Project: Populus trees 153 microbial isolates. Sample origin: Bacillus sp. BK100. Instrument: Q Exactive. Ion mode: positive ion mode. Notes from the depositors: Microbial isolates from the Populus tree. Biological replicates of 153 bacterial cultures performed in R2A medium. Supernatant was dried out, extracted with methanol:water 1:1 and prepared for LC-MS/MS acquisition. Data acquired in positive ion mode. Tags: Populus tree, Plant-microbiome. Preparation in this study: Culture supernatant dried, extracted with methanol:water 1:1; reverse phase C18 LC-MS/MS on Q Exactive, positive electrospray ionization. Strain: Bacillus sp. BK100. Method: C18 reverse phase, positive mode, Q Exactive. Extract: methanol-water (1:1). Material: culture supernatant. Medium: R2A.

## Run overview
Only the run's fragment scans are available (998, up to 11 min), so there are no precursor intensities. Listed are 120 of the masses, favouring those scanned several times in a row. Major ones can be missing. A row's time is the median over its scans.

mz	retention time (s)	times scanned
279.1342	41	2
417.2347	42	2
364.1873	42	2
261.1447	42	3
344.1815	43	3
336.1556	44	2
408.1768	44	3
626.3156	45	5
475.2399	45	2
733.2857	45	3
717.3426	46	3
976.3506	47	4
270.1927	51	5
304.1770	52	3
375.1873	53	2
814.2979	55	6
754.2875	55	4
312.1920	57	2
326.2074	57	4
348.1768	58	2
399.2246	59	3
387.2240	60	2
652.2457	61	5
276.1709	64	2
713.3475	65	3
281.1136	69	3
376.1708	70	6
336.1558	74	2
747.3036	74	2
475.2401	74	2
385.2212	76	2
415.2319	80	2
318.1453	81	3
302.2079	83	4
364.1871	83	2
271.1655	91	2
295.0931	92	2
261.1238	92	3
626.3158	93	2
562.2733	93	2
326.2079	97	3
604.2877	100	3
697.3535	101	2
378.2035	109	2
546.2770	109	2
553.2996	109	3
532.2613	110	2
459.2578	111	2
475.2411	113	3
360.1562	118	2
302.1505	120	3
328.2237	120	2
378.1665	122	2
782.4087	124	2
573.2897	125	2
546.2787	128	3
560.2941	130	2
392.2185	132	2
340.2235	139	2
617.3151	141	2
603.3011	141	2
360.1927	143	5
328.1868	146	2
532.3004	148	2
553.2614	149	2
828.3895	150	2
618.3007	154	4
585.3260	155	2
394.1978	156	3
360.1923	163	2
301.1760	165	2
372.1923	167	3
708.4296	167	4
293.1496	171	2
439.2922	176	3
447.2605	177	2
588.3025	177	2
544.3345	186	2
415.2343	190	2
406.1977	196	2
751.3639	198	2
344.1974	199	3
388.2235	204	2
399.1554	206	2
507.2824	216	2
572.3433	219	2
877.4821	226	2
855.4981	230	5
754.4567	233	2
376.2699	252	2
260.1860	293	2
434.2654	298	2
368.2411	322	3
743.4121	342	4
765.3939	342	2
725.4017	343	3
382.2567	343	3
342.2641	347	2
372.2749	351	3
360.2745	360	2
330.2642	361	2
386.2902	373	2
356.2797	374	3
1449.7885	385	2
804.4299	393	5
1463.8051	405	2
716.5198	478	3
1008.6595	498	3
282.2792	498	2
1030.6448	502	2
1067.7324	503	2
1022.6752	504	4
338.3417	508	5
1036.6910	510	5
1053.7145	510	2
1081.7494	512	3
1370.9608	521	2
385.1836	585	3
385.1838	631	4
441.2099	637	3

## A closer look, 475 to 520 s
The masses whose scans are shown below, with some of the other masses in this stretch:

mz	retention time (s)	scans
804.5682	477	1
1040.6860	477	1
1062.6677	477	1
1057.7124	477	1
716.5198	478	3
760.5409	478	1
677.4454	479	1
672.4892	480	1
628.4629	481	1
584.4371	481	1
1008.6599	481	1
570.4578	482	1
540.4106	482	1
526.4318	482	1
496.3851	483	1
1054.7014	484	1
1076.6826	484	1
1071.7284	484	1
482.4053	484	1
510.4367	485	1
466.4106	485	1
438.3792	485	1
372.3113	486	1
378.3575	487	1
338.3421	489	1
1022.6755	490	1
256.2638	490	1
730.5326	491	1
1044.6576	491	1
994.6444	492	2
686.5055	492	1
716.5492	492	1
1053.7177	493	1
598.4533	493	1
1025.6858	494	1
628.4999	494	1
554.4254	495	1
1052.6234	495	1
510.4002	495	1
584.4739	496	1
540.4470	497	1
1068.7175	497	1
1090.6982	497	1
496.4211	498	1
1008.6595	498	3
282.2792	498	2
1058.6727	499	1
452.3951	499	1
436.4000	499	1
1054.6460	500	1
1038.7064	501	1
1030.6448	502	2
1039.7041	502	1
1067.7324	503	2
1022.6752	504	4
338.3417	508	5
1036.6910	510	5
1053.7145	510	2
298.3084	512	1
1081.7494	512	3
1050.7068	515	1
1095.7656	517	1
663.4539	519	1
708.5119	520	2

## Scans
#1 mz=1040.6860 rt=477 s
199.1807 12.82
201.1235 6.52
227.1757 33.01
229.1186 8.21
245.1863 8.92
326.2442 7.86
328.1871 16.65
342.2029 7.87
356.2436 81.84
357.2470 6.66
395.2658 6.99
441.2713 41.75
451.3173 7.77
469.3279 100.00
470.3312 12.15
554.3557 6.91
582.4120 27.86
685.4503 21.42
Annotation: [M+H]+ of C52H93N7O14; a weak lead is CC(C)CCCCCCCCC(O)CC(=O)NC(CCC(=O)O)C(=O)NC(CC(C)C)C(=O)NC(CC(C)C)C(=O)NC(C(=O)NC(CC(=O)O)C(=O)NC(CC(C)C)C(=O)NC(CC(C)C)C(=O)O)C(C)C or something close to it. Class: Carboxylic acids and derivatives.
Peaks: 199.1807 C11H23N2O+ | 201.1235 C9H17N2O3+ | 227.1757 C12H23N2O2+ | 229.1186 C10H17N2O4+ | 245.1863 C12H25N2O3+ | 326.2442 C17H32N3O3+ | 328.1871 C15H26N3O5+ | 342.2029 C16H28N3O5+ | 356.2436 C19H34NO5+ | 395.2658 C20H35N4O4+
Possible structures for C52H93N7O14 [M+H]+ (probability): CC(C)CCCCCCCCC(O)CC(=O)NC(CCC(=O)O)C(=O)NC(CC(C)C)C(=O)NC(CC(C)C)C(=O)NC(C(=O)NC(CC(=O)O)C(=O)NC(CC(C)C)C(=O)NC(CC(C)C)C(=O)O)C(C)C (10%) | Gageostatin A, CCC(C)CCCCCCCC(O)CC(=O)NC(CCC(=O)O)C(=O)NC(CC(C)C)C(=O)NC(CC(C)C)C(=O)NC(C(=O)NC(CC(=O)O)C(=O)NC(CC(C)C)C(=O)NC(CC(C)C)C(=O)O)C(C)C (8%) | CCCCCCCCCCCC(O)CC(=O)NC(CCC(=O)O)C(=O)NC(CC(C)C)C(=O)NC(CC(C)C)C(=O)NC(C(=O)NC(CC(=O)O)C(=O)NC(CC(C)C)C(=O)NC(CC(C)C)C(=O)O)C(C)C (7%) | not listed (75%)

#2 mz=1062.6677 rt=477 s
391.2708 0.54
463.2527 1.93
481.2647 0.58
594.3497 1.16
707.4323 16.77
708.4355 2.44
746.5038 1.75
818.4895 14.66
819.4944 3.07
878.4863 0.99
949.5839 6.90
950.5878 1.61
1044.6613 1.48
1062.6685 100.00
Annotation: Appears at about the same time as scan 1, and together they fit one molecule, C52H93N7O14, as [M+H]+ there and [M+Na]+ here. The ion is then C52H93N7NaO14+.
Peaks: 878.4863 C40H69N7NaO13+ | 1044.6613 C52H91N7NaO13+ | 1062.6685 C52H93N7NaO14+ (precursor)

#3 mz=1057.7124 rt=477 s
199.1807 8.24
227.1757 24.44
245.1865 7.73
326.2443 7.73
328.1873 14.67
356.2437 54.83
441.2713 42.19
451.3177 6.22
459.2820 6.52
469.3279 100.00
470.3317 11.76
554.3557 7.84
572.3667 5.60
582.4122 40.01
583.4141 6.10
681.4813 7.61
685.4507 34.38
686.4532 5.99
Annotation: Elutes with scan 1, and together they fit one molecule, C52H93N7O14, as [M+H]+ there and [M+NH4]+ here. Going by this scan only: [M+NH4]+ of C52H93N7O14; a weak lead is Gageostatin A, CCC(C)CCCCCCCC(O)CC(=O)NC(CCC(=O)O)C(=O)NC(CC(C)C)C(=O)NC(CC(C)C)C(=O)NC(C(=O)NC(CC(=O)O)C(=O)NC(CC(C)C)C(=O)NC(CC(C)C)C(=O)O)C(C)C or something close to it. Class: Carboxylic acids and derivatives.
Peaks: 199.1807 C11H23N2O+ | 227.1757 C12H23N2O2+ | 245.1865 C12H25N2O3+ | 326.2443 C17H32N3O3+ | 582.4122 C31H56N3O7+

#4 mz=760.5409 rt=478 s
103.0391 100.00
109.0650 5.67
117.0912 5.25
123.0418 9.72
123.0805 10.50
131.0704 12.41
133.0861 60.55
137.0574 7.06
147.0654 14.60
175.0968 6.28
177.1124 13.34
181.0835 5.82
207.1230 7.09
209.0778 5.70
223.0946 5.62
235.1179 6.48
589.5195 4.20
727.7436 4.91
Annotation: Likely formula C37H74O14 ([M+NH4]+, ion C37H78NO14+). Class: Carboxylic acids and derivatives.
Peaks: 103.0391 C4H7O3+ | 109.0650 C7H9O+ | 117.0912 C6H13O2+ | 123.0805 C8H11O+ | 131.0704 C6H11O3+ | 133.0861 C6H13O3+ | 147.0654 C6H11O4+ | 175.0968 C8H15O4+ | 177.1124 C8H17O4+ | 207.1230 C9H19O5+ | 235.1179 C10H19O6+
Possible structures for C37H74O14 [M+NH4]+ (probability): CCCCCCCCCCCCCOCCOCCOCCOCCOCCOCCOCCOCCOCCOCCOCCOCC(=O)O (18%) | CCCCCCCCCCCCCOC(=O)COCCOCCOCCOCCOCCOCCOCCOCCOCCOCCOCCO (in silico) (3%) | not listed (79%)

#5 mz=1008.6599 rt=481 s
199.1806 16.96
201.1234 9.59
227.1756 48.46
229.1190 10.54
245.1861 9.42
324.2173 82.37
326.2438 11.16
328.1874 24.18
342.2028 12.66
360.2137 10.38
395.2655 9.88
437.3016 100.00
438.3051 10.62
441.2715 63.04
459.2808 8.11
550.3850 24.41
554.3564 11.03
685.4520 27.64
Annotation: [M+H]+ of C51H89N7O13; probably Surfactin A, CC(C)CCCCCCCC1CC(=O)NC(CCC(=O)O)C(=O)NC(CC(C)C)C(=O)NC(CC(C)C)C(=O)NC(C(C)C)C(=O)NC(CC(=O)O)C(=O)NC(CC(C)C)C(=O)NC(CC(C)C)C(=O)O1 or a near isomer. This scan alone may not settle the call.
Peaks: 199.1806 C11H23N2O+ | 201.1234 C9H17N2O3+ | 227.1756 C12H23N2O2+ | 245.1861 C12H25N2O3+ | 324.2173 C18H30NO4+ | 326.2438 C17H32N3O3+ | 342.2028 C16H28N3O5+ | 441.2715 C21H37N4O6+
Possible structures for C51H89N7O13 [M+H]+ (probability): Surfactin A, CC(C)CCCCCCCC1CC(=O)NC(CCC(=O)O)C(=O)NC(CC(C)C)C(=O)NC(CC(C)C)C(=O)NC(C(C)C)C(=O)NC(CC(=O)O)C(=O)NC(CC(C)C)C(=O)NC(CC(C)C)C(=O)O1 (11%) | CCC(C)CCCCCCC1CC(=O)NC(CCC(=O)O)C(=O)NC(CC(C)C)C(=O)NC(CC(C)C)C(=O)NC(C(C)C)C(=O)NC(CC(=O)O)C(=O)NC(CC(C)C)C(=O)NC(CC(C)C)C(=O)O1 (6%) | CCC(C)C1NC(=O)C(CC(C)C)NC(=O)C(CC(=O)O)NC(=O)C(C(C)C)NC(=O)C(CC(C)C)NC(=O)C(CC(C)C)NC(=O)C(CCC(=O)O)NC(=O)CC(CCCCCCCC(C)C)OC1=O (4%) | not listed (79%)

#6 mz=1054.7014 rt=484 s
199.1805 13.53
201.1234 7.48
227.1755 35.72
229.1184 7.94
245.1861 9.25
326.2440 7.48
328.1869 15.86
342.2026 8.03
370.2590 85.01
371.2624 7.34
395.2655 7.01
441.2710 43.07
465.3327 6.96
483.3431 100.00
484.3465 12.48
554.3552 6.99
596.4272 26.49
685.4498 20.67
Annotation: Likely formula C53H95N7O14 ([M+H]+, ion C53H96N7O14+). Class: Carboxylic acids and derivatives.
Peaks: 199.1805 C11H23N2O+ | 201.1234 C9H17N2O3+ | 227.1755 C12H23N2O2+ | 229.1184 C10H17N2O4+ | 245.1861 C12H25N2O3+ | 326.2440 C17H32N3O3+ | 328.1869 C15H26N3O5+ | 342.2026 C16H28N3O5+ | 370.2590 C20H36NO5+
Possible structures for C53H95N7O14 [M+H]+ (probability): Gageostatin B, CCC(C)CC(C)CCCCCC(O)CC(=O)NC(CCC(=O)O)C(=O)NC(CC(C)C)C(=O)NC(CC(C)C)C(=O)NC(C(=O)NC(CC(=O)O)C(=O)NC(CC(C)C)C(=O)NC(CC(C)C)C(=O)O)C(C)C (10%) | CCC(C)CCCCCCCCC(O)CC(=O)NC(CCC(=O)O)C(=O)NC(CC(C)C)C(=O)NC(CC(C)C)C(=O)NC(C(=O)NC(CC(=O)O)C(=O)NC(CC(C)C)C(=O)NC(CC(C)C)C(=O)O)C(C)C (9%) | CC(C)CCCCCCCCCC(O)CC(=O)NC(CCC(=O)O)C(=O)NC(CC(C)C)C(=O)NC(CC(C)C)C(=O)NC(C(=O)NC(CC(=O)O)C(=O)NC(CC(C)C)C(=O)NC(CC(C)C)C(=O)O)C(C)C (8%) | not listed (73%)

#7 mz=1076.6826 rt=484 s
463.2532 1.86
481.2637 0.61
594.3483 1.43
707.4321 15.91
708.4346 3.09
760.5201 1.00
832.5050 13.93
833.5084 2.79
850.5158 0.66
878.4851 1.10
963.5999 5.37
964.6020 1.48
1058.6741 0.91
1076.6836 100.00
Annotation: Appears at about the same time as scan 6, and the two masses fit one molecule, C53H95N7O14, as [M+H]+ there and [M+Na]+ here. [M+Na]+ of C53H95N7O14; a weak lead is CCC(C)CCCCCCCCC(O)CC(=O)NC(CCC(=O)O)C(=O)NC(CC(C)C)C(=O)NC(CC(C)C)C(=O)NC(C(=O)NC(CC(=O)O)C(=O)NC(CC(C)C)C(=O)NC(CC(C)C)C(=O)O)C(C)C or something close to it. Another ion of the same compound would help confirm this.
Peaks: 878.4851 C40H69N7NaO13+ | 1058.6741 C53H93N7NaO13+ | 1076.6836 C53H95N7NaO14+ (precursor)

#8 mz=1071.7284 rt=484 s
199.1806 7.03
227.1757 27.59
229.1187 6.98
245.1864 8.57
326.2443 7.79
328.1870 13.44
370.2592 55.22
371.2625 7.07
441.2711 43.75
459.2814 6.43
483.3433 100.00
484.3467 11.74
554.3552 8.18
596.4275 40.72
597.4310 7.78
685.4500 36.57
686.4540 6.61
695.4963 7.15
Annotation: Elutes with scan 7, and together they fit one molecule, C53H95N7O14, as [M+Na]+ there and [M+NH4]+ here. [M+NH4]+ of C53H95N7O14; a weak lead is CCC(C)CCCCCCCCC(O)CC(=O)NC(CCC(=O)O)C(=O)NC(CC(C)C)C(=O)NC(CC(C)C)C(=O)NC(C(=O)NC(CC(=O)O)C(=O)NC(CC(C)C)C(=O)NC(CC(C)C)C(=O)O)C(C)C or something close to it.
Peaks: 199.1806 C11H23N2O+ | 227.1757 C12H23N2O2+ | 229.1187 C10H17N2O4+ | 245.1864 C12H25N2O3+ | 326.2443 C17H32N3O3+ | 328.1870 C15H26N3O5+ | 370.2592 C20H36NO5+ | 596.4275 C32H58N3O7+
Possible structures for C53H95N7O14 [M+NH4]+ (probability): CCC(C)CCCCCCCCC(O)CC(=O)NC(CCC(=O)O)C(=O)NC(CC(C)C)C(=O)NC(CC(C)C)C(=O)NC(C(=O)NC(CC(=O)O)C(=O)NC(CC(C)C)C(=O)NC(CC(C)C)C(=O)O)C(C)C (19%) | CC(C)CCCCCCCCCC(O)CC(=O)NC(CCC(=O)O)C(=O)NC(CC(C)C)C(=O)NC(CC(C)C)C(=O)NC(C(=O)NC(CC(=O)O)C(=O)NC(CC(C)C)C(=O)NC(CC(C)C)C(=O)O)C(C)C (10%) | Gageostatin B, CCC(C)CC(C)CCCCCC(O)CC(=O)NC(CCC(=O)O)C(=O)NC(CC(C)C)C(=O)NC(CC(C)C)C(=O)NC(C(=O)NC(CC(=O)O)C(=O)NC(CC(C)C)C(=O)NC(CC(C)C)C(=O)O)C(C)C (5%) | not listed (66%)

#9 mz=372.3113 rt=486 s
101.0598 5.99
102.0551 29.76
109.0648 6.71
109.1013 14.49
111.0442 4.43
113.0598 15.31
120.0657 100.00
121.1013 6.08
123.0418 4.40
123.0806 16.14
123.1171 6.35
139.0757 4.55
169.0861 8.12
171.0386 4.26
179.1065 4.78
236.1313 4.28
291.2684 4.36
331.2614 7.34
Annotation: Ion formula C21H42NO4+; adduct and structure open. Class: Carboxylic acids and derivatives.
Peaks: 101.0598 C5H9O2+ | 102.0551 C4H8NO2+ | 109.0648 C7H9O+ | 109.1013 C8H13+ | 111.0442 C6H7O2+ | 113.0598 C6H9O2+ | 121.1013 C9H13+ | 123.0806 C8H11O+ | 123.1171 C9H15+ | 139.0757 C8H11O2+ | 169.0861 C9H13O3+ | 179.1065 C11H15O2+ | 291.2684 C20H35O+

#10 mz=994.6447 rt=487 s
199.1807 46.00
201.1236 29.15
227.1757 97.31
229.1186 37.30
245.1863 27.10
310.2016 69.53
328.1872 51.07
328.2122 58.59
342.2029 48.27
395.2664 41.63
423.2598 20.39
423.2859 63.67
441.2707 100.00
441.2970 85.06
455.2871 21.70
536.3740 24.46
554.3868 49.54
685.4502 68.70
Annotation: Likely formula C50H87N7O13 ([M+H]+, ion C50H88N7O13+). Class: Peptidomimetics.
Peaks: 199.1807 C11H23N2O+ | 201.1236 C9H17N2O3+ | 227.1757 C12H23N2O2+ | 229.1186 C10H17N2O4+ | 245.1863 C12H25N2O3+ | 310.2016 C17H28NO4+ | 328.1872 C15H26N3O5+ | 328.2122 C17H30NO5+ | 342.2029 C16H28N3O5+ | 395.2664 C20H35N4O4+ | 554.3868 C23H52N7O8+
Possible structures for C50H87N7O13 [M+H]+ (probability): CCCCCCCCCC1CC(=O)NC(CCC(=O)O)C(=O)NC(CC(C)C)C(=O)NC(CC(C)C)C(=O)NC(C(C)C)C(=O)NC(CC(=O)O)C(=O)NC(CC(C)C)C(=O)NC(CC(C)C)C(=O)O1 (10%) | Lipopeptide NO, CC(C)CCCCCCC1CC(=O)NC(CCC(=O)O)C(=O)NC(CC(C)C)C(=O)NC(CC(C)C)C(=O)NC(C(C)C)C(=O)NC(CC(=O)O)C(=O)NC(CC(C)C)C(=O)NC(CC(C)C)C(=O)O1 (8%) | not listed (82%)

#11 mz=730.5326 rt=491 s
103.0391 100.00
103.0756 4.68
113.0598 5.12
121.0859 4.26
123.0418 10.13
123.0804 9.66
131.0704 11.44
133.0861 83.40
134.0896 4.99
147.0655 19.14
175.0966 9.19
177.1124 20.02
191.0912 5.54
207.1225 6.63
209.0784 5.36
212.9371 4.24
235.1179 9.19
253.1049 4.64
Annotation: Likely formula C36H72O13 ([M+NH4]+, ion C36H76NO13+). Class: Carboxylic acids and derivatives.
Peaks: 103.0391 C4H7O3+ | 103.0756 C5H11O2+ | 113.0598 C6H9O2+ | 121.0859 C5H13O3+ | 123.0804 C8H11O+ | 131.0704 C6H11O3+ | 133.0861 C6H13O3+ | 147.0655 C6H11O4+ | 175.0966 C8H15O4+ | 177.1124 C8H17O4+ | 191.0912 C8H15O5+ | 207.1225 C9H19O5+ | 235.1179 C10H19O6+
Possible structures for C36H72O13 [M+NH4]+ (probability): CCCCCCCCCCCCCCOCCOCCOCCOCCOCCOCCOCCOCCOCCOCCOCC(=O)O (34%) | CCCCCCCCCCOCCOCCOCCOCCOCCOCCOCCOCCOCCOCCOCC(=O)OC(C)(C)C (16%) | CCCCCCCCCCCCCCOC(=O)COCCOCCOCCOCCOCCOCCOCCOCCOCCOCCO (in silico) (3%) | not listed (47%)

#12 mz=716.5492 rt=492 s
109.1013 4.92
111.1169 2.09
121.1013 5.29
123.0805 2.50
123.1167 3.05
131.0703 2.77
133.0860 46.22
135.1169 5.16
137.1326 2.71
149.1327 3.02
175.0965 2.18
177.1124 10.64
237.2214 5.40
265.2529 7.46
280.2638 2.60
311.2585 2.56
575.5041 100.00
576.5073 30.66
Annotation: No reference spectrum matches. Formula: undetermined. Fragments with one fitting formula: 135.1169 C10H15+, 133.0860 C6H13O3+, 121.1013 C9H13+.

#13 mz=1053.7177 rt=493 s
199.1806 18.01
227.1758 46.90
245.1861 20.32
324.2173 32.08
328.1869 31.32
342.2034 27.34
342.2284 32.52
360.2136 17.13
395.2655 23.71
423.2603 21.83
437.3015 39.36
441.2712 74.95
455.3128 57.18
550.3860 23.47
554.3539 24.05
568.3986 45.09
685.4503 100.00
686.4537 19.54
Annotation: [M+NH4]+ of C53H93N7O13; a weak lead is Pumilacidin B, CC(C)CCCCCCCCCC1CC(=O)NC(CCC(=O)O)C(=O)NC(CC(C)C)C(=O)NC(CC(C)C)C(=O)NC(CC(C)C)C(=O)NC(CC(=O)O)C(=O)NC(CC(C)C)C(=O)NC(C(C)C)C(=O)O1 or something close to it. Class: Peptidomimetics.
Peaks: 199.1806 C11H23N2O+ | 227.1758 C12H23N2O2+ | 245.1861 C12H25N2O3+ | 324.2173 C18H30NO4+ | 328.1869 C15H26N3O5+

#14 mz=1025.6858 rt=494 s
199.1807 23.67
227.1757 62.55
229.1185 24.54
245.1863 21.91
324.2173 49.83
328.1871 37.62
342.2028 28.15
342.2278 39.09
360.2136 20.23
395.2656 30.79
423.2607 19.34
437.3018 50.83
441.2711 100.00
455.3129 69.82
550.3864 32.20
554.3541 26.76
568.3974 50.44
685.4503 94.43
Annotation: Likely formula C51H89N7O13 ([M+NH4]+, ion C51H93N8O13+). Class: Peptidomimetics.
Peaks: 199.1807 C11H23N2O+ | 227.1757 C12H23N2O2+ | 229.1185 C10H17N2O4+ | 245.1863 C12H25N2O3+ | 324.2173 C18H30NO4+ | 328.1871 C15H26N3O5+ | 342.2028 C16H28N3O5+ | 342.2278 C18H32NO5+
Possible structures for C51H89N7O13 [M+NH4]+ (probability): Surfactin A, CC(C)CCCCCCCC1CC(=O)NC(CCC(=O)O)C(=O)NC(CC(C)C)C(=O)NC(CC(C)C)C(=O)NC(C(C)C)C(=O)NC(CC(=O)O)C(=O)NC(CC(C)C)C(=O)NC(CC(C)C)C(=O)O1 (16%) | CCC(C)CCCCCCC1CC(=O)NC(CCC(=O)O)C(=O)NC(CC(C)C)C(=O)NC(CC(C)C)C(=O)NC(C(C)C)C(=O)NC(CC(=O)O)C(=O)NC(CC(C)C)C(=O)NC(CC(C)C)C(=O)O1 (5%) | not listed (79%)

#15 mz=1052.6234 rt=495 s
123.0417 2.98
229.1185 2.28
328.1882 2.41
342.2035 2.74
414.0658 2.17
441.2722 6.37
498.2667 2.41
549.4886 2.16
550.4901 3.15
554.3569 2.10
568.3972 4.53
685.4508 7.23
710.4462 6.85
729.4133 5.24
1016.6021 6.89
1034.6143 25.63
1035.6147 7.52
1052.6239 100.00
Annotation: Elutes with scan 14, and together they fit one molecule, C51H89N7O13, as [M+NH4]+ there and [M+2Na-H]+ here. Without that clue: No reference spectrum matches. Formula: undetermined. Mass differences fit H2O to 1034.6143, 2 H2O to 1016.6021.

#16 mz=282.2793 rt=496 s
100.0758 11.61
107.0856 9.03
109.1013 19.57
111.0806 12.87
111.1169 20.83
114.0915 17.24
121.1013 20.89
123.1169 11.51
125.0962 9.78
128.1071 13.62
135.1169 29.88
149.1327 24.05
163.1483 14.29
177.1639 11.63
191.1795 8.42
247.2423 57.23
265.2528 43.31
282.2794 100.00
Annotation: Tentatively the lipid FA 18:1 amide (C18H35NO, [M+H]+).
Peaks: 100.0758 C5H10NO+ | 107.0856 C8H11+ | 109.1013 C8H13+ | 111.0806 C7H11O+ | 111.1169 C8H15+ | 114.0915 C6H12NO+ | 121.1013 C9H13+ | 123.1169 C9H15+ | 125.0962 C8H13O+ | 128.1071 C7H14NO+ | 135.1169 C10H15+ | 149.1327 C11H17+ | 247.2423 C18H31+ | 265.2528 C18H33O+ | 282.2794 C18H36NO+ (precursor)

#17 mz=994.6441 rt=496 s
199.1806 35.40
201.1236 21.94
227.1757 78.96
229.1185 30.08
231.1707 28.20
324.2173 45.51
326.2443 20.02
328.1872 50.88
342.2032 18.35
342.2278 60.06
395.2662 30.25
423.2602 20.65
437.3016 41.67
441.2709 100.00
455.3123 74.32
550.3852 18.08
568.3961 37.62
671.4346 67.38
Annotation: [M+H]+ of C50H87N7O13; a weak lead is CC(C)CCCCCCCC1CC(=O)NC(CCC(=O)O)C(=O)NC(CC(C)C)C(=O)NC(CC(C)C)C(=O)NC(C(C)C)C(=O)NC(CC(=O)O)C(=O)NC(CC(C)C)C(=O)NC(C(C)C)C(=O)O1 or something close to it. Class: Peptidomimetics.
Peaks: 199.1806 C11H23N2O+ | 201.1236 C9H17N2O3+ | 227.1757 C12H23N2O2+ | 229.1185 C10H17N2O4+ | 231.1707 C11H23N2O3+ | 324.2173 C18H30NO4+ | 326.2443 C17H32N3O3+ | 328.1872 C15H26N3O5+ | 342.2278 C18H32NO5+ | 395.2662 C20H35N4O4+
Possible structures for C50H87N7O13 [M+H]+ (probability): CC(C)CCCCCCCC1CC(=O)NC(CCC(=O)O)C(=O)NC(CC(C)C)C(=O)NC(CC(C)C)C(=O)NC(C(C)C)C(=O)NC(CC(=O)O)C(=O)NC(CC(C)C)C(=O)NC(C(C)C)C(=O)O1 (12%) | CCC(C)CCCCCCC1CC(=O)NC(CCC(=O)O)C(=O)NC(CC(C)C)C(=O)NC(CC(C)C)C(=O)NC(C(C)C)C(=O)NC(CC(=O)O)C(=O)NC(CC(C)C)C(=O)NC(C(C)C)C(=O)O1 (3%) | not listed (85%)

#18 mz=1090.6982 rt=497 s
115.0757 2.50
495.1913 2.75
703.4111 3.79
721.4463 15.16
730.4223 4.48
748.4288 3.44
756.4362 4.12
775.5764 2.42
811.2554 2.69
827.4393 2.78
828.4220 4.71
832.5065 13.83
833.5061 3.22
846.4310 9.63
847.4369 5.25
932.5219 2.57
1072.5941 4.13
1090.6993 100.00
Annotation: Ion formula probably C55H100N3O18+. Another ion of the same compound would help confirm this.

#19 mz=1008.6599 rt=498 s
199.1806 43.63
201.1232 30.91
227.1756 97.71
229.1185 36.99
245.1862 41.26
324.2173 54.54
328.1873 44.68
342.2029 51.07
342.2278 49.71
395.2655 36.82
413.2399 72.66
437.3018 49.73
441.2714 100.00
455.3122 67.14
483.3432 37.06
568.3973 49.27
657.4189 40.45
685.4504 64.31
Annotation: Elutes with scan 14, and together they fit one molecule, C51H89N7O13, as [M+NH4]+ there and [M+H]+ here. [M+H]+ of C51H89N7O13; a weak lead is Digyalipopeptide A, CC(C)CCCCCCCCCC1CC(=O)NC(CCC(=O)O)C(=O)NC(C(C)C)C(=O)NC(CC(=O)O)C(=O)NC(CC(C)C)C(=O)NC(C(C)C)C(=O)NC(CC(C)C)C(=O)NC(C(C)C)C(=O)O1 or something close to it. Class: Peptidomimetics.
Peaks: 199.1806 C11H23N2O+ | 201.1232 C9H17N2O3+ | 227.1756 C12H23N2O2+ | 229.1185 C10H17N2O4+ | 245.1862 C12H25N2O3+ | 324.2173 C18H30NO4+ | 342.2029 C16H28N3O5+ | 342.2278 C18H32NO5+

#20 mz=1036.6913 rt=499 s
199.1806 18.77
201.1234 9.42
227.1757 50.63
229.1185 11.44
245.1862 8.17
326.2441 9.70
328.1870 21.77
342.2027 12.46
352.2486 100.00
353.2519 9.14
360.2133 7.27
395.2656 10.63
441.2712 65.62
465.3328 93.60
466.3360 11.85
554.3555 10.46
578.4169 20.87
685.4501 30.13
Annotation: Likely formula C53H93N7O13 ([M+H]+, ion C53H94N7O13+).
Peaks: 199.1806 C11H23N2O+ | 201.1234 C9H17N2O3+ | 227.1757 C12H23N2O2+ | 229.1185 C10H17N2O4+ | 245.1862 C12H25N2O3+ | 326.2441 C17H32N3O3+ | 328.1870 C15H26N3O5+ | 342.2027 C16H28N3O5+ | 352.2486 C20H34NO4+ | 360.2133 C16H30N3O6+
Possible structures for C53H93N7O13 [M+H]+ (probability): Surfactin C, CC(C)CCCCCCCCCC1CC(O)=NC(CCC(=O)O)C(O)=NC(CC(C)C)C(O)=NC(CC(C)C)C(O)=NC(C(C)C)C(O)=NC(CC(=O)O)C(O)=NC(CC(C)C)C(O)=NC(CC(C)C)C(=O)O1 (11%) | CCCCCCCCCCCCC1CC(=O)NC(CCC(=O)O)C(=O)NC(CC(C)C)C(=O)NC(CC(C)C)C(=O)NC(C(C)C)C(=O)NC(CC(=O)O)C(=O)NC(CC(C)C)C(=O)NC(CC(C)C)C(=O)O1 (11%) | CCC(C)CCCCCCCCC1CC(O)=NC(CCC(=O)O)C(O)=NC(CC(C)C)C(O)=NC(CC(C)C)C(O)=NC(C(C)C)C(O)=NC(CC(=O)O)C(O)=NC(CC(C)C)C(O)=NC(CC(C)C)C(=O)O1 (6%) | CC(C)CCCCCCCCCCC1OC(=O)C(CC(C)C)NC(=O)C(CC(C)C)NC(=O)C(CC(=O)O)NC(=O)C(C(C)C)NC(=O)C(CC(C)C)NC(=O)C(CC(C)C)NC(=O)C(CCC(=O)O)NC1=O (4%) | not listed (68%)

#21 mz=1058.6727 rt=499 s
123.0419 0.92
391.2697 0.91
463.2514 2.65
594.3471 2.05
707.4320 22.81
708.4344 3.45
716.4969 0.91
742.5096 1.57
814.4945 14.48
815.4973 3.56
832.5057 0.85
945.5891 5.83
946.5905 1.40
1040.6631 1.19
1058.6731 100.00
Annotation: [M+Na]+ of C53H93N7O13; a weak lead is CCCCCCCCCCCCCC1CC(=O)NC(CCC(=O)O)C(=O)NC(C(C)C)C(=O)NC(CC(C)C)C(=O)NC(C(C)C)C(=O)NC(CC(=O)O)C(=O)NC(CC(C)C)C(=O)NC(CC(C)C)C(=O)O1 or something close to it. Class: Peptidomimetics.
Peaks: 1040.6631 C53H91N7NaO12+ | 1058.6731 C53H93N7NaO13+ (precursor)

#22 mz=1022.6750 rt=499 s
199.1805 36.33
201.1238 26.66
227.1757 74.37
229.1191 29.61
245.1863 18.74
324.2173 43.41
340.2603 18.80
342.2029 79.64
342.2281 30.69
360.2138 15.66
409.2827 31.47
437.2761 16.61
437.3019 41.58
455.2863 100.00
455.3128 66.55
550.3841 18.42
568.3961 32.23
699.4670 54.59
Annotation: [M+H]+ of C52H91N7O13; a weak lead is [Leu4]Surfactin, CC(C)CCCCCCCC1CC(=O)NC(CCC(=O)O)C(=O)NC(CC(C)C)C(=O)NC(CC(C)C)C(=O)NC(CC(C)C)C(=O)NC(CC(=O)O)C(=O)NC(CC(C)C)C(=O)NC(CC(C)C)C(=O)O1 or something close to it. Class: Peptidomimetics.
Peaks: 199.1805 C11H23N2O+ | 201.1238 C9H17N2O3+ | 227.1757 C12H23N2O2+ | 245.1863 C12H25N2O3+ | 324.2173 C18H30NO4+ | 340.2603 C18H34N3O3+ | 342.2029 C16H28N3O5+ | 342.2281 C18H32NO5+

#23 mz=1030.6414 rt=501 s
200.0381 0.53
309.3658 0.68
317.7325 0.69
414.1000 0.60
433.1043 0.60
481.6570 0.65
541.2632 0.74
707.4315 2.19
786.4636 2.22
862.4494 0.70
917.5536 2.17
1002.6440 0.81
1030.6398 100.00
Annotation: Elutes with scan 19, and the two masses fit one molecule, C51H89N7O13, as [M+H]+ there and [M+Na]+ here. Without that clue: [M+Na]+ of C51H89N7O13; a weak lead is Surfactin A, CC(C)CCCCCCCC1CC(=O)NC(CCC(=O)O)C(=O)NC(CC(C)C)C(=O)NC(CC(C)C)C(=O)NC(C(C)C)C(=O)NC(CC(=O)O)C(=O)NC(CC(C)C)C(=O)NC(CC(C)C)C(=O)O1 or something close to it.
Peaks: 1002.6440 C50H89N7NaO12+ | 1030.6398 C51H89N7NaO13+ (precursor)
Possible structures for C51H89N7O13 [M+Na]+ (probability): Surfactin A, CC(C)CCCCCCCC1CC(=O)NC(CCC(=O)O)C(=O)NC(CC(C)C)C(=O)NC(CC(C)C)C(=O)NC(C(C)C)C(=O)NC(CC(=O)O)C(=O)NC(CC(C)C)C(=O)NC(CC(C)C)C(=O)O1 (38%) | CCC(C)CCCCCCC1CC(=O)NC(CCC(=O)O)C(=O)NC(CC(C)C)C(=O)NC(CC(C)C)C(=O)NC(C(C)C)C(=O)NC(CC(=O)O)C(=O)NC(CC(C)C)C(=O)NC(CC(C)C)C(=O)O1 (5%) | not listed (57%)

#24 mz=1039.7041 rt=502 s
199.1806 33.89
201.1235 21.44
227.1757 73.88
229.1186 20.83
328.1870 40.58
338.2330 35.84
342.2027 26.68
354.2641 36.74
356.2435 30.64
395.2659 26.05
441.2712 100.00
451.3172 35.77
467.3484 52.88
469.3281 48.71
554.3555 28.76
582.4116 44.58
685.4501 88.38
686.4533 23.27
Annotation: Appears at about the same time as scan 22, and together they fit one molecule, C52H91N7O13, as [M+H]+ there and [M+NH4]+ here. Without that clue: [M+NH4]+ of C52H91N7O13: Surfactin B, CC(C)CCCCCCCCC1CC(=O)NC(CCC(=O)O)C(=O)NC(CC(C)C)C(=O)NC(CC(C)C)C(=O)NC(C(C)C)C(=O)NC(CC(=O)O)C(=O)NC(CC(C)C)C(=O)NC(CC(C)C)C(=O)O1, or an isomer much like it. Class: Peptidomimetics.
Peaks: 199.1806 C11H23N2O+ | 201.1235 C9H17N2O3+ | 227.1757 C12H23N2O2+ | 229.1186 C10H17N2O4+ | 328.1870 C15H26N3O5+ | 338.2330 C19H32NO4+ | 342.2027 C16H28N3O5+ | 354.2641 C20H36NO4+ | 356.2435 C19H34NO5+
Possible structures for C52H91N7O13 [M+NH4]+ (probability): Surfactin B, CC(C)CCCCCCCCC1CC(=O)NC(CCC(=O)O)C(=O)NC(CC(C)C)C(=O)NC(CC(C)C)C(=O)NC(C(C)C)C(=O)NC(CC(=O)O)C(=O)NC(CC(C)C)C(=O)NC(CC(C)C)C(=O)O1 (7%) | Surfactin, CCCCCCCCCCCC1CC(=O)NC(CCC(=O)O)C(=O)NC(CC(C)C)C(=O)NC(CC(C)C)C(=O)NC(C(C)C)C(=O)NC(CC(=O)O)C(=O)NC(CC(C)C)C(=O)NC(CC(C)C)C(=O)O1 (5%) | not listed (88%)

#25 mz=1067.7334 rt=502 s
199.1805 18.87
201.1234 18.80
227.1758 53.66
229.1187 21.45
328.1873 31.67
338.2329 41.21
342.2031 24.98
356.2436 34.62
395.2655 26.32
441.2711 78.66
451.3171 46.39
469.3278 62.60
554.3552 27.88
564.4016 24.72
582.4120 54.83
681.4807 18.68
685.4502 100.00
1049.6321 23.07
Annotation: [M+NH4]+ of C54H95N7O13; a weak lead is CCC(C)CCCCCCCCCC1CC(=O)NC(CC(=O)O)C(=O)NC(CC(C)C)C(=O)NC(CC(C)C)C(=O)NC(C(C)C)C(=O)NC(CCC(=O)O)C(=O)NC(CC(C)C)C(=O)NC(CC(C)C)C(=O)O1 or something close to it. Class: Peptidomimetics.
Peaks: 199.1805 C11H23N2O+ | 201.1234 C9H17N2O3+ | 227.1758 C12H23N2O2+ | 229.1187 C10H17N2O4+ | 328.1873 C15H26N3O5+ | 338.2329 C19H32NO4+ | 356.2436 C19H34NO5+

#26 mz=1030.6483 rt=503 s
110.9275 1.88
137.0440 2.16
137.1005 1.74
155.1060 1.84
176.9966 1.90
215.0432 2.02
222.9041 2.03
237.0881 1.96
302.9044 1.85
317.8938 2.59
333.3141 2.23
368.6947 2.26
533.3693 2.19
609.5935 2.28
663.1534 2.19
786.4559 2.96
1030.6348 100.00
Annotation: Comes out with scan 19, and the two masses fit one molecule, C51H89N7O13, as [M+H]+ there and [M+Na]+ here. Going by this scan only: Ion formula probably C51H94N2NaO17+. What was isolated is the M+1 isotope of that ion.

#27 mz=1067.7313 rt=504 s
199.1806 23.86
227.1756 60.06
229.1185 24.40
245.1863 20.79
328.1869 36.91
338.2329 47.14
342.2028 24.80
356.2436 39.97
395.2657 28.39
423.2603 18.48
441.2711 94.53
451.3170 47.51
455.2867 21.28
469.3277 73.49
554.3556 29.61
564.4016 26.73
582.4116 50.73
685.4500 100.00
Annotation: [M+NH4]+ of C54H95N7O13; a weak lead is CCC(C)CCCCCCCCCC1CC(=O)NC(CC(=O)O)C(=O)NC(CC(C)C)C(=O)NC(CC(C)C)C(=O)NC(C(C)C)C(=O)NC(CCC(=O)O)C(=O)NC(CC(C)C)C(=O)NC(CC(C)C)C(=O)O1 or something close to it. Class: Peptidomimetics.
Peaks: 199.1806 C11H23N2O+ | 227.1756 C12H23N2O2+ | 229.1185 C10H17N2O4+ | 245.1863 C12H25N2O3+ | 328.1869 C15H26N3O5+ | 338.2329 C19H32NO4+ | 342.2028 C16H28N3O5+ | 356.2436 C19H34NO5+ | 451.3170 C25H43N2O5+

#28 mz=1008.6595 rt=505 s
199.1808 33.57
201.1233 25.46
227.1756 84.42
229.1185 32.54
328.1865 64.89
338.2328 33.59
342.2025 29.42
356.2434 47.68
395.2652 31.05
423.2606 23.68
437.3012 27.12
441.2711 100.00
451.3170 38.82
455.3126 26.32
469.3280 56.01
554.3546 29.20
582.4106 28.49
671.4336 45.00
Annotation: Appears at about the same time as scan 14, and together they fit one molecule, C51H89N7O13, as [M+NH4]+ there and [M+H]+ here. [M+H]+ of C51H89N7O13; probably Surfactin A, CC(C)CCCCCCCC1CC(=O)NC(CCC(=O)O)C(=O)NC(CC(C)C)C(=O)NC(CC(C)C)C(=O)NC(C(C)C)C(=O)NC(CC(=O)O)C(=O)NC(CC(C)C)C(=O)NC(CC(C)C)C(=O)O1 or a near isomer. This scan alone may not settle the call.
Peaks: 199.1808 C11H23N2O+ | 201.1233 C9H17N2O3+ | 227.1756 C12H23N2O2+ | 229.1185 C10H17N2O4+ | 328.1865 C15H26N3O5+ | 338.2328 C19H32NO4+ | 342.2025 C16H28N3O5+ | 356.2434 C19H34NO5+ | 437.3012 C24H41N2O5+
Possible structures for C51H89N7O13 [M+H]+ (probability): Surfactin A, CC(C)CCCCCCCC1CC(=O)NC(CCC(=O)O)C(=O)NC(CC(C)C)C(=O)NC(CC(C)C)C(=O)NC(C(C)C)C(=O)NC(CC(=O)O)C(=O)NC(CC(C)C)C(=O)NC(CC(C)C)C(=O)O1 (11%) | CCC(C)CCCCCCC1CC(=O)NC(CCC(=O)O)C(=O)NC(CC(C)C)C(=O)NC(CC(C)C)C(=O)NC(C(C)C)C(=O)NC(CC(=O)O)C(=O)NC(CC(C)C)C(=O)NC(CC(C)C)C(=O)O1 (6%) | CCC(C)C1NC(=O)C(CC(C)C)NC(=O)C(CC(=O)O)NC(=O)C(C(C)C)NC(=O)C(CC(C)C)NC(=O)C(CC(C)C)NC(=O)C(CCC(=O)O)NC(=O)CC(CCCCCCCC(C)C)OC1=O (4%) | not listed (79%)

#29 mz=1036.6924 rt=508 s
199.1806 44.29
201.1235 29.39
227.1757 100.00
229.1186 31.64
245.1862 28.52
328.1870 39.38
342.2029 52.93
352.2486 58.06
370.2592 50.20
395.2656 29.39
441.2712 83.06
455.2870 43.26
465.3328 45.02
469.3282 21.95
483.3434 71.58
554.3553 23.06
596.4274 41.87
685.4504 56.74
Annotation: [M+H]+ of C53H93N7O13; a weak lead is Pumilacidin B, CC(C)CCCCCCCCCC1CC(=O)NC(CCC(=O)O)C(=O)NC(CC(C)C)C(=O)NC(CC(C)C)C(=O)NC(CC(C)C)C(=O)NC(CC(=O)O)C(=O)NC(CC(C)C)C(=O)NC(C(C)C)C(=O)O1 or something close to it. Class: Peptidomimetics.
Peaks: 199.1806 C11H23N2O+ | 201.1235 C9H17N2O3+ | 227.1757 C12H23N2O2+ | 229.1186 C10H17N2O4+ | 245.1862 C12H25N2O3+ | 328.1870 C15H26N3O5+ | 342.2029 C16H28N3O5+ | 352.2486 C20H34NO4+ | 370.2592 C20H36NO5+

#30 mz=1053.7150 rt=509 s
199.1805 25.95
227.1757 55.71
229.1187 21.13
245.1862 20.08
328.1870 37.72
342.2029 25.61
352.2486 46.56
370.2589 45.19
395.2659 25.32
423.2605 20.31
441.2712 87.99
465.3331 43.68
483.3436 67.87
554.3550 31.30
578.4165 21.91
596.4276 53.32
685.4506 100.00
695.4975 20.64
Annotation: Comes out with scan 29, and together they fit one molecule, C53H93N7O13, as [M+H]+ there and [M+NH4]+ here. Without that clue: [M+NH4]+ of C53H93N7O13; probably Surfactin C, CC(C)CCCCCCCCCC1CC(O)=NC(CCC(=O)O)C(O)=NC(CC(C)C)C(O)=NC(CC(C)C)C(O)=NC(C(C)C)C(O)=NC(CC(=O)O)C(O)=NC(CC(C)C)C(O)=NC(CC(C)C)C(=O)O1 or a near isomer.
Peaks: 199.1805 C11H23N2O+ | 227.1757 C12H23N2O2+ | 229.1187 C10H17N2O4+ | 245.1862 C12H25N2O3+ | 328.1870 C15H26N3O5+ | 342.2029 C16H28N3O5+ | 352.2486 C20H34NO4+ | 370.2589 C20H36NO5+

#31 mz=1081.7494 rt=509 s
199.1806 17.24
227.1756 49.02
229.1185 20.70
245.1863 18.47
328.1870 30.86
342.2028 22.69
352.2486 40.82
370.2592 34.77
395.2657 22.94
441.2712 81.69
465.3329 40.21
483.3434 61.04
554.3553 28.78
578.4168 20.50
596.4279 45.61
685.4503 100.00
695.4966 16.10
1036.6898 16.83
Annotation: Ion formula probably C55H101N8O13+.
Peaks: 199.1806 C11H23N2O+ | 227.1756 C12H23N2O2+ | 229.1185 C10H17N2O4+ | 245.1863 C12H25N2O3+ | 328.1870 C15H26N3O5+ | 342.2028 C16H28N3O5+ | 352.2486 C20H34NO4+ | 370.2592 C20H36NO5+ | 1036.6898 C53H94N7O13+

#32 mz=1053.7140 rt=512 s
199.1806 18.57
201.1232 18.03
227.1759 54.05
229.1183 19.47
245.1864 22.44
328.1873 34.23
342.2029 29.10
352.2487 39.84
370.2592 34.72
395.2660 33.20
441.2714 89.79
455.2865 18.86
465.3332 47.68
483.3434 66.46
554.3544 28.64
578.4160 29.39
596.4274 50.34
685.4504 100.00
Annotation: Appears at about the same time as scan 29, and together they fit one molecule, C53H93N7O13, as [M+H]+ there and [M+NH4]+ here. Without that clue: [M+NH4]+ of C53H93N7O13; probably Surfactin C, CC(C)CCCCCCCCCC1CC(O)=NC(CCC(=O)O)C(O)=NC(CC(C)C)C(O)=NC(CC(C)C)C(O)=NC(C(C)C)C(O)=NC(CC(=O)O)C(O)=NC(CC(C)C)C(O)=NC(CC(C)C)C(=O)O1 or a near isomer.
Peaks: 199.1806 C11H23N2O+ | 201.1232 C9H17N2O3+ | 227.1759 C12H23N2O2+ | 229.1183 C10H17N2O4+ | 245.1864 C12H25N2O3+ | 328.1873 C15H26N3O5+ | 352.2487 C20H34NO4+ | 370.2592 C20H36NO5+

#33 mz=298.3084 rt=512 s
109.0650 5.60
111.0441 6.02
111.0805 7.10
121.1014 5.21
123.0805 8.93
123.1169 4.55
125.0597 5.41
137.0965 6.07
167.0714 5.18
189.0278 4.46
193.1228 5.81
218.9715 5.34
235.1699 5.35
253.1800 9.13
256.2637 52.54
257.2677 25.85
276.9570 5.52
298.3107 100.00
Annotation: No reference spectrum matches. Formula: undetermined.

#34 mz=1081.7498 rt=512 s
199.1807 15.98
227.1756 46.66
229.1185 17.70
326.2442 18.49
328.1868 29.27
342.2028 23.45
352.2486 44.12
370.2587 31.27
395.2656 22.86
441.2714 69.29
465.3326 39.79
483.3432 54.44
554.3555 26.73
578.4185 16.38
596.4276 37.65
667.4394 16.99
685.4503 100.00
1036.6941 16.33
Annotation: Ion formula probably C55H101N8O13+.
Peaks: 199.1807 C11H23N2O+ | 227.1756 C12H23N2O2+ | 229.1185 C10H17N2O4+ | 326.2442 C17H32N3O3+ | 328.1868 C15H26N3O5+ | 342.2028 C16H28N3O5+ | 352.2486 C20H34NO4+ | 370.2587 C20H36NO5+ | 1036.6941 C53H94N7O13+

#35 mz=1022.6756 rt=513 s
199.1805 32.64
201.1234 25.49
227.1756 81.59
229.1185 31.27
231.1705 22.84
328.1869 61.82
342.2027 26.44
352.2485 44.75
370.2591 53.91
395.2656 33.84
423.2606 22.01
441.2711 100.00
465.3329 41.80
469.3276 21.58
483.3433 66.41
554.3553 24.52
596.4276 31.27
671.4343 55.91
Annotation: Comes out with scan 24, and together they fit one molecule, C52H91N7O13, as [M+NH4]+ there and [M+H]+ here. [M+H]+ of C52H91N7O13; probably Surfactin B, CC(C)CCCCCCCCC1CC(=O)NC(CCC(=O)O)C(=O)NC(CC(C)C)C(=O)NC(CC(C)C)C(=O)NC(C(C)C)C(=O)NC(CC(=O)O)C(=O)NC(CC(C)C)C(=O)NC(CC(C)C)C(=O)O1 or a near isomer. Class: Peptidomimetics. This scan alone may not settle the call.
Peaks: 199.1805 C11H23N2O+ | 201.1234 C9H17N2O3+ | 227.1756 C12H23N2O2+ | 229.1185 C10H17N2O4+ | 231.1705 C11H23N2O3+ | 328.1869 C15H26N3O5+ | 342.2027 C16H28N3O5+ | 352.2485 C20H34NO4+ | 370.2591 C20H36NO5+
Possible structures for C52H91N7O13 [M+H]+ (probability): Surfactin, CCCCCCCCCCCC1CC(=O)NC(CCC(=O)O)C(=O)NC(CC(C)C)C(=O)NC(CC(C)C)C(=O)NC(C(C)C)C(=O)NC(CC(=O)O)C(=O)NC(CC(C)C)C(=O)NC(CC(C)C)C(=O)O1 (6%) | Surfactin B, CC(C)CCCCCCCCC1CC(=O)NC(CCC(=O)O)C(=O)NC(CC(C)C)C(=O)NC(CC(C)C)C(=O)NC(C(C)C)C(=O)NC(CC(=O)O)C(=O)NC(CC(C)C)C(=O)NC(CC(C)C)C(=O)O1 (6%) | CCC(C)C1NC(=O)C(CC(C)C)NC(=O)C(CC(=O)O)NC(=O)C(C(C)C)NC(=O)C(CC(C)C)NC(=O)C(CC(C)C)NC(=O)C(CCC(=O)O)NC(=O)CC(CCCCCCCCC(C)C)OC1=O (3%) | not listed (85%)

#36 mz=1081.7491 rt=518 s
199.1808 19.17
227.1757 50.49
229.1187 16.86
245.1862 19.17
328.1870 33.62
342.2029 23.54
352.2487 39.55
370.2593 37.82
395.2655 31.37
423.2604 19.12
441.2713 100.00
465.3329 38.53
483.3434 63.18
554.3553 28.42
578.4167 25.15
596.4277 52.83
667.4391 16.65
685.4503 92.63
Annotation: Ion formula probably C55H101N8O13+.
Peaks: 199.1808 C11H23N2O+ | 227.1757 C12H23N2O2+ | 229.1187 C10H17N2O4+ | 245.1862 C12H25N2O3+ | 328.1870 C15H26N3O5+ | 342.2029 C16H28N3O5+ | 352.2487 C20H34NO4+

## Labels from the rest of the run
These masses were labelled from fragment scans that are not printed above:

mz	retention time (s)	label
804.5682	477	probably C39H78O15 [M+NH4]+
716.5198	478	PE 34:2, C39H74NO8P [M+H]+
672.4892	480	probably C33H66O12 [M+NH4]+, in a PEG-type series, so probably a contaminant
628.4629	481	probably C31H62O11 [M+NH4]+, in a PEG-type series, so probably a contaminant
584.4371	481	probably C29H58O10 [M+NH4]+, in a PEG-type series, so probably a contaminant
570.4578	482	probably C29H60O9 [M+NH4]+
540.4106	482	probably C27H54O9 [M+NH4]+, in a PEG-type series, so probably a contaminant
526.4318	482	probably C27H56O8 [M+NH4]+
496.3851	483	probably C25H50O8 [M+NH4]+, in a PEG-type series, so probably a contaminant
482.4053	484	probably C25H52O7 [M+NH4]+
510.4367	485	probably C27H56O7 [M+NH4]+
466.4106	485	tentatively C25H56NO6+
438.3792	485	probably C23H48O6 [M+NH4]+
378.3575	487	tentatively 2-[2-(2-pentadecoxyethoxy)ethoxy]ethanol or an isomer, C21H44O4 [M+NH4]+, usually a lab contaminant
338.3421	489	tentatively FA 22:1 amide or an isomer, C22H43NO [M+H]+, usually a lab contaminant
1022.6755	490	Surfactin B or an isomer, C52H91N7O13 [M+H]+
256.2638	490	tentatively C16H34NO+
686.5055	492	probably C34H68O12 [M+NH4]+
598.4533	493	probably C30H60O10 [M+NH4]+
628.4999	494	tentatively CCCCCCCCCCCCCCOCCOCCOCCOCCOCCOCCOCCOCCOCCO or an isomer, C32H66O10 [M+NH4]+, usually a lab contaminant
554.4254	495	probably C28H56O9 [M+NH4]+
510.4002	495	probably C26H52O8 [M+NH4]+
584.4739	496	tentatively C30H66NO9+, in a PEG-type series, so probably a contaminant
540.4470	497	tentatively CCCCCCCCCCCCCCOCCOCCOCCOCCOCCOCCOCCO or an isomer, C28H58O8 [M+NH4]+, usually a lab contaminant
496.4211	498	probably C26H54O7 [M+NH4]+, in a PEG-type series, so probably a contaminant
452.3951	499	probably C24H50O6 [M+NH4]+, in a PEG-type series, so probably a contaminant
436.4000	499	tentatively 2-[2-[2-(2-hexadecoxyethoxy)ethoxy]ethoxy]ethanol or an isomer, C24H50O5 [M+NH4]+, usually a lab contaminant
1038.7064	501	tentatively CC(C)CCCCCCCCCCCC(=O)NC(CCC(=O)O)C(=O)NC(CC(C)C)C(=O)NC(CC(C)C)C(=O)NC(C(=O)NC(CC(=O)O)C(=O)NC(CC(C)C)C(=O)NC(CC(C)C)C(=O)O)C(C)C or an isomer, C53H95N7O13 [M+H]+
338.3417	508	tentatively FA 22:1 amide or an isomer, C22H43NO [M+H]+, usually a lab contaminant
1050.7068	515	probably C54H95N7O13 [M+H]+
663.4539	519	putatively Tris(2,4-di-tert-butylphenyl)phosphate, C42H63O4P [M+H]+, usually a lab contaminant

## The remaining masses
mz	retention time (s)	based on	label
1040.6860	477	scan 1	tentatively CC(C)CCCCCCCCC(O)CC(=O)NC(CCC(=O)O)C(=O)NC(CC(C)C)C(=O)NC(CC(C)C)C(=O)NC(C(=O)NC(CC(=O)O)C(=O)NC(CC(C)C)C(=O)NC(CC(C)C)C(=O)O)C(C)C or an isomer, C52H93N7O14 [M+H]+
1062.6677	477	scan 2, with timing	probably [M+Na]+ of the molecule that gives 1040.6860 (C52H93N7O14)
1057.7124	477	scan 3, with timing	tentatively Gageostatin A or an isomer, C52H93N7O14 [M+NH4]+, though it may just be [M+NH4]+ of the molecule that gives 1040.6860 (C52H93N7O14)
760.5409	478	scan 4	probably C37H74O14 [M+NH4]+
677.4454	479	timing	probably [M+Na]+ of the molecule that gives 672.4892 (C33H66O12), in a PEG-type series, so probably a contaminant
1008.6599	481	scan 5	likely Surfactin A or an isomer, C51H89N7O13 [M+H]+
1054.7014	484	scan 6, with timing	probably [M+H]+ of the molecule that gives 1071.7284 (C53H95N7O14)
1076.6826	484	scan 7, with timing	probably [M+Na]+ of the molecule that gives 1071.7284 (C53H95N7O14)
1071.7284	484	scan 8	tentatively CCC(C)CCCCCCCCC(O)CC(=O)NC(CCC(=O)O)C(=O)NC(CC(C)C)C(=O)NC(CC(C)C)C(=O)NC(C(=O)NC(CC(=O)O)C(=O)NC(CC(C)C)C(=O)NC(CC(C)C)C(=O)O)C(C)C or an isomer, C53H95N7O14 [M+NH4]+
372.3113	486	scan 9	C21H42NO4+
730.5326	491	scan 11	probably C36H72O13 [M+NH4]+
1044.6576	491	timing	probably [M+Na]+ of the molecule that gives 1022.6755 (Surfactin B or an isomer)
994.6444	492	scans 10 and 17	tentatively CC(C)CCCCCCCC1CC(=O)NC(CCC(=O)O)C(=O)NC(CC(C)C)C(=O)NC(CC(C)C)C(=O)NC(C(C)C)C(=O)NC(CC(=O)O)C(=O)NC(CC(C)C)C(=O)NC(C(C)C)C(=O)O1 or an isomer, C50H87N7O13 [M+H]+
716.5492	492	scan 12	no label
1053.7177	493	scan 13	tentatively Pumilacidin B or an isomer, C53H93N7O13 [M+NH4]+
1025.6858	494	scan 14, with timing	probably [M+NH4]+ of the molecule that gives 1008.6595 (likely Surfactin A or an isomer)
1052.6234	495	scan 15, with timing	probably [M+2Na-H]+ of the molecule that gives 1008.6595 (likely Surfactin A or an isomer)
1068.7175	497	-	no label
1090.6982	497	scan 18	tentatively C55H100N3O18+
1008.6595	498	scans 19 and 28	likely Surfactin A or an isomer, C51H89N7O13 [M+H]+
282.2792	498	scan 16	tentatively FA 18:1 amide, C18H35NO [M+H]+, usually a lab contaminant
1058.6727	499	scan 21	tentatively CCCCCCCCCCCCCC1CC(=O)NC(CCC(=O)O)C(=O)NC(C(C)C)C(=O)NC(CC(C)C)C(=O)NC(C(C)C)C(=O)NC(CC(=O)O)C(=O)NC(CC(C)C)C(=O)NC(CC(C)C)C(=O)O1 or an isomer, C53H93N7O13 [M+Na]+
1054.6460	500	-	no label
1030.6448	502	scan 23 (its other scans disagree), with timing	probably [M+Na]+ of the molecule that gives 1008.6595 (likely Surfactin A or an isomer)
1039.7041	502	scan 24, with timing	probably [M+NH4]+ of the molecule that gives 1022.6752 (likely Surfactin B or an isomer)
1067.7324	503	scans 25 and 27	tentatively CCC(C)CCCCCCCCCC1CC(=O)NC(CC(=O)O)C(=O)NC(CC(C)C)C(=O)NC(CC(C)C)C(=O)NC(C(C)C)C(=O)NC(CCC(=O)O)C(=O)NC(CC(C)C)C(=O)NC(CC(C)C)C(=O)O1 or an isomer, C54H95N7O13 [M+NH4]+
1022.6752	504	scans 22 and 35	likely Surfactin B or an isomer, C52H91N7O13 [M+H]+
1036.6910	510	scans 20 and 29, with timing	tentatively Pumilacidin B or an isomer, C53H93N7O13 [M+H]+, though it may just be [M+H]+ of the molecule that gives 1053.7145 (likely Surfactin C or an isomer)
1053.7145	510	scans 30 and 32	likely Surfactin C or an isomer, C53H93N7O13 [M+NH4]+
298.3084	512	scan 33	no label
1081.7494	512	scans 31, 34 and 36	tentatively C55H101N8O13+
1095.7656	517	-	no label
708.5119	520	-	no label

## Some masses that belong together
- At 477 s, 2 masses probably come from one molecule, tentatively CC(C)CCCCCCCCC(O)CC(=O)NC(CCC(=O)O)C(=O)NC(CC(C)C)C(=O)NC(CC(C)C)C(=O)NC(C(=O)NC(CC(=O)O)C(=O)NC(CC(C)C)C(=O)NC(CC(C)C)C(=O)O)C(C)C or an isomer (C52H93N7O14): 1040.6860 [M+H]+ and 1062.6677 [M+Na]+.
- At 480 s, 2 masses probably come from one molecule, C33H66O12, in a PEG-type series, so probably a contaminant: 672.4892 [M+NH4]+ and 677.4454 [M+Na]+.
- At 484 s, 3 masses probably come from one molecule, tentatively CCC(C)CCCCCCCCC(O)CC(=O)NC(CCC(=O)O)C(=O)NC(CC(C)C)C(=O)NC(CC(C)C)C(=O)NC(C(=O)NC(CC(=O)O)C(=O)NC(CC(C)C)C(=O)NC(CC(C)C)C(=O)O)C(C)C or an isomer (C53H95N7O14): 1071.7284 [M+NH4]+, 1054.7014 [M+H]+ and 1076.6826 [M+Na]+.
- At 490 s, 2 masses probably come from one molecule, Surfactin B or an isomer (C52H91N7O13): 1022.6755 [M+H]+ and 1044.6576 [M+Na]+.
- At 498 s, 4 masses probably come from one molecule, likely Surfactin A or an isomer (C51H89N7O13): 1008.6595 [M+H]+, 1030.6448 [M+Na]+, 1025.6858 [M+NH4]+ and 1052.6234 [M+2Na-H]+.
- At 504 s, 2 masses probably come from one molecule, likely Surfactin B or an isomer (C52H91N7O13): 1022.6752 [M+H]+ and 1039.7041 [M+NH4]+.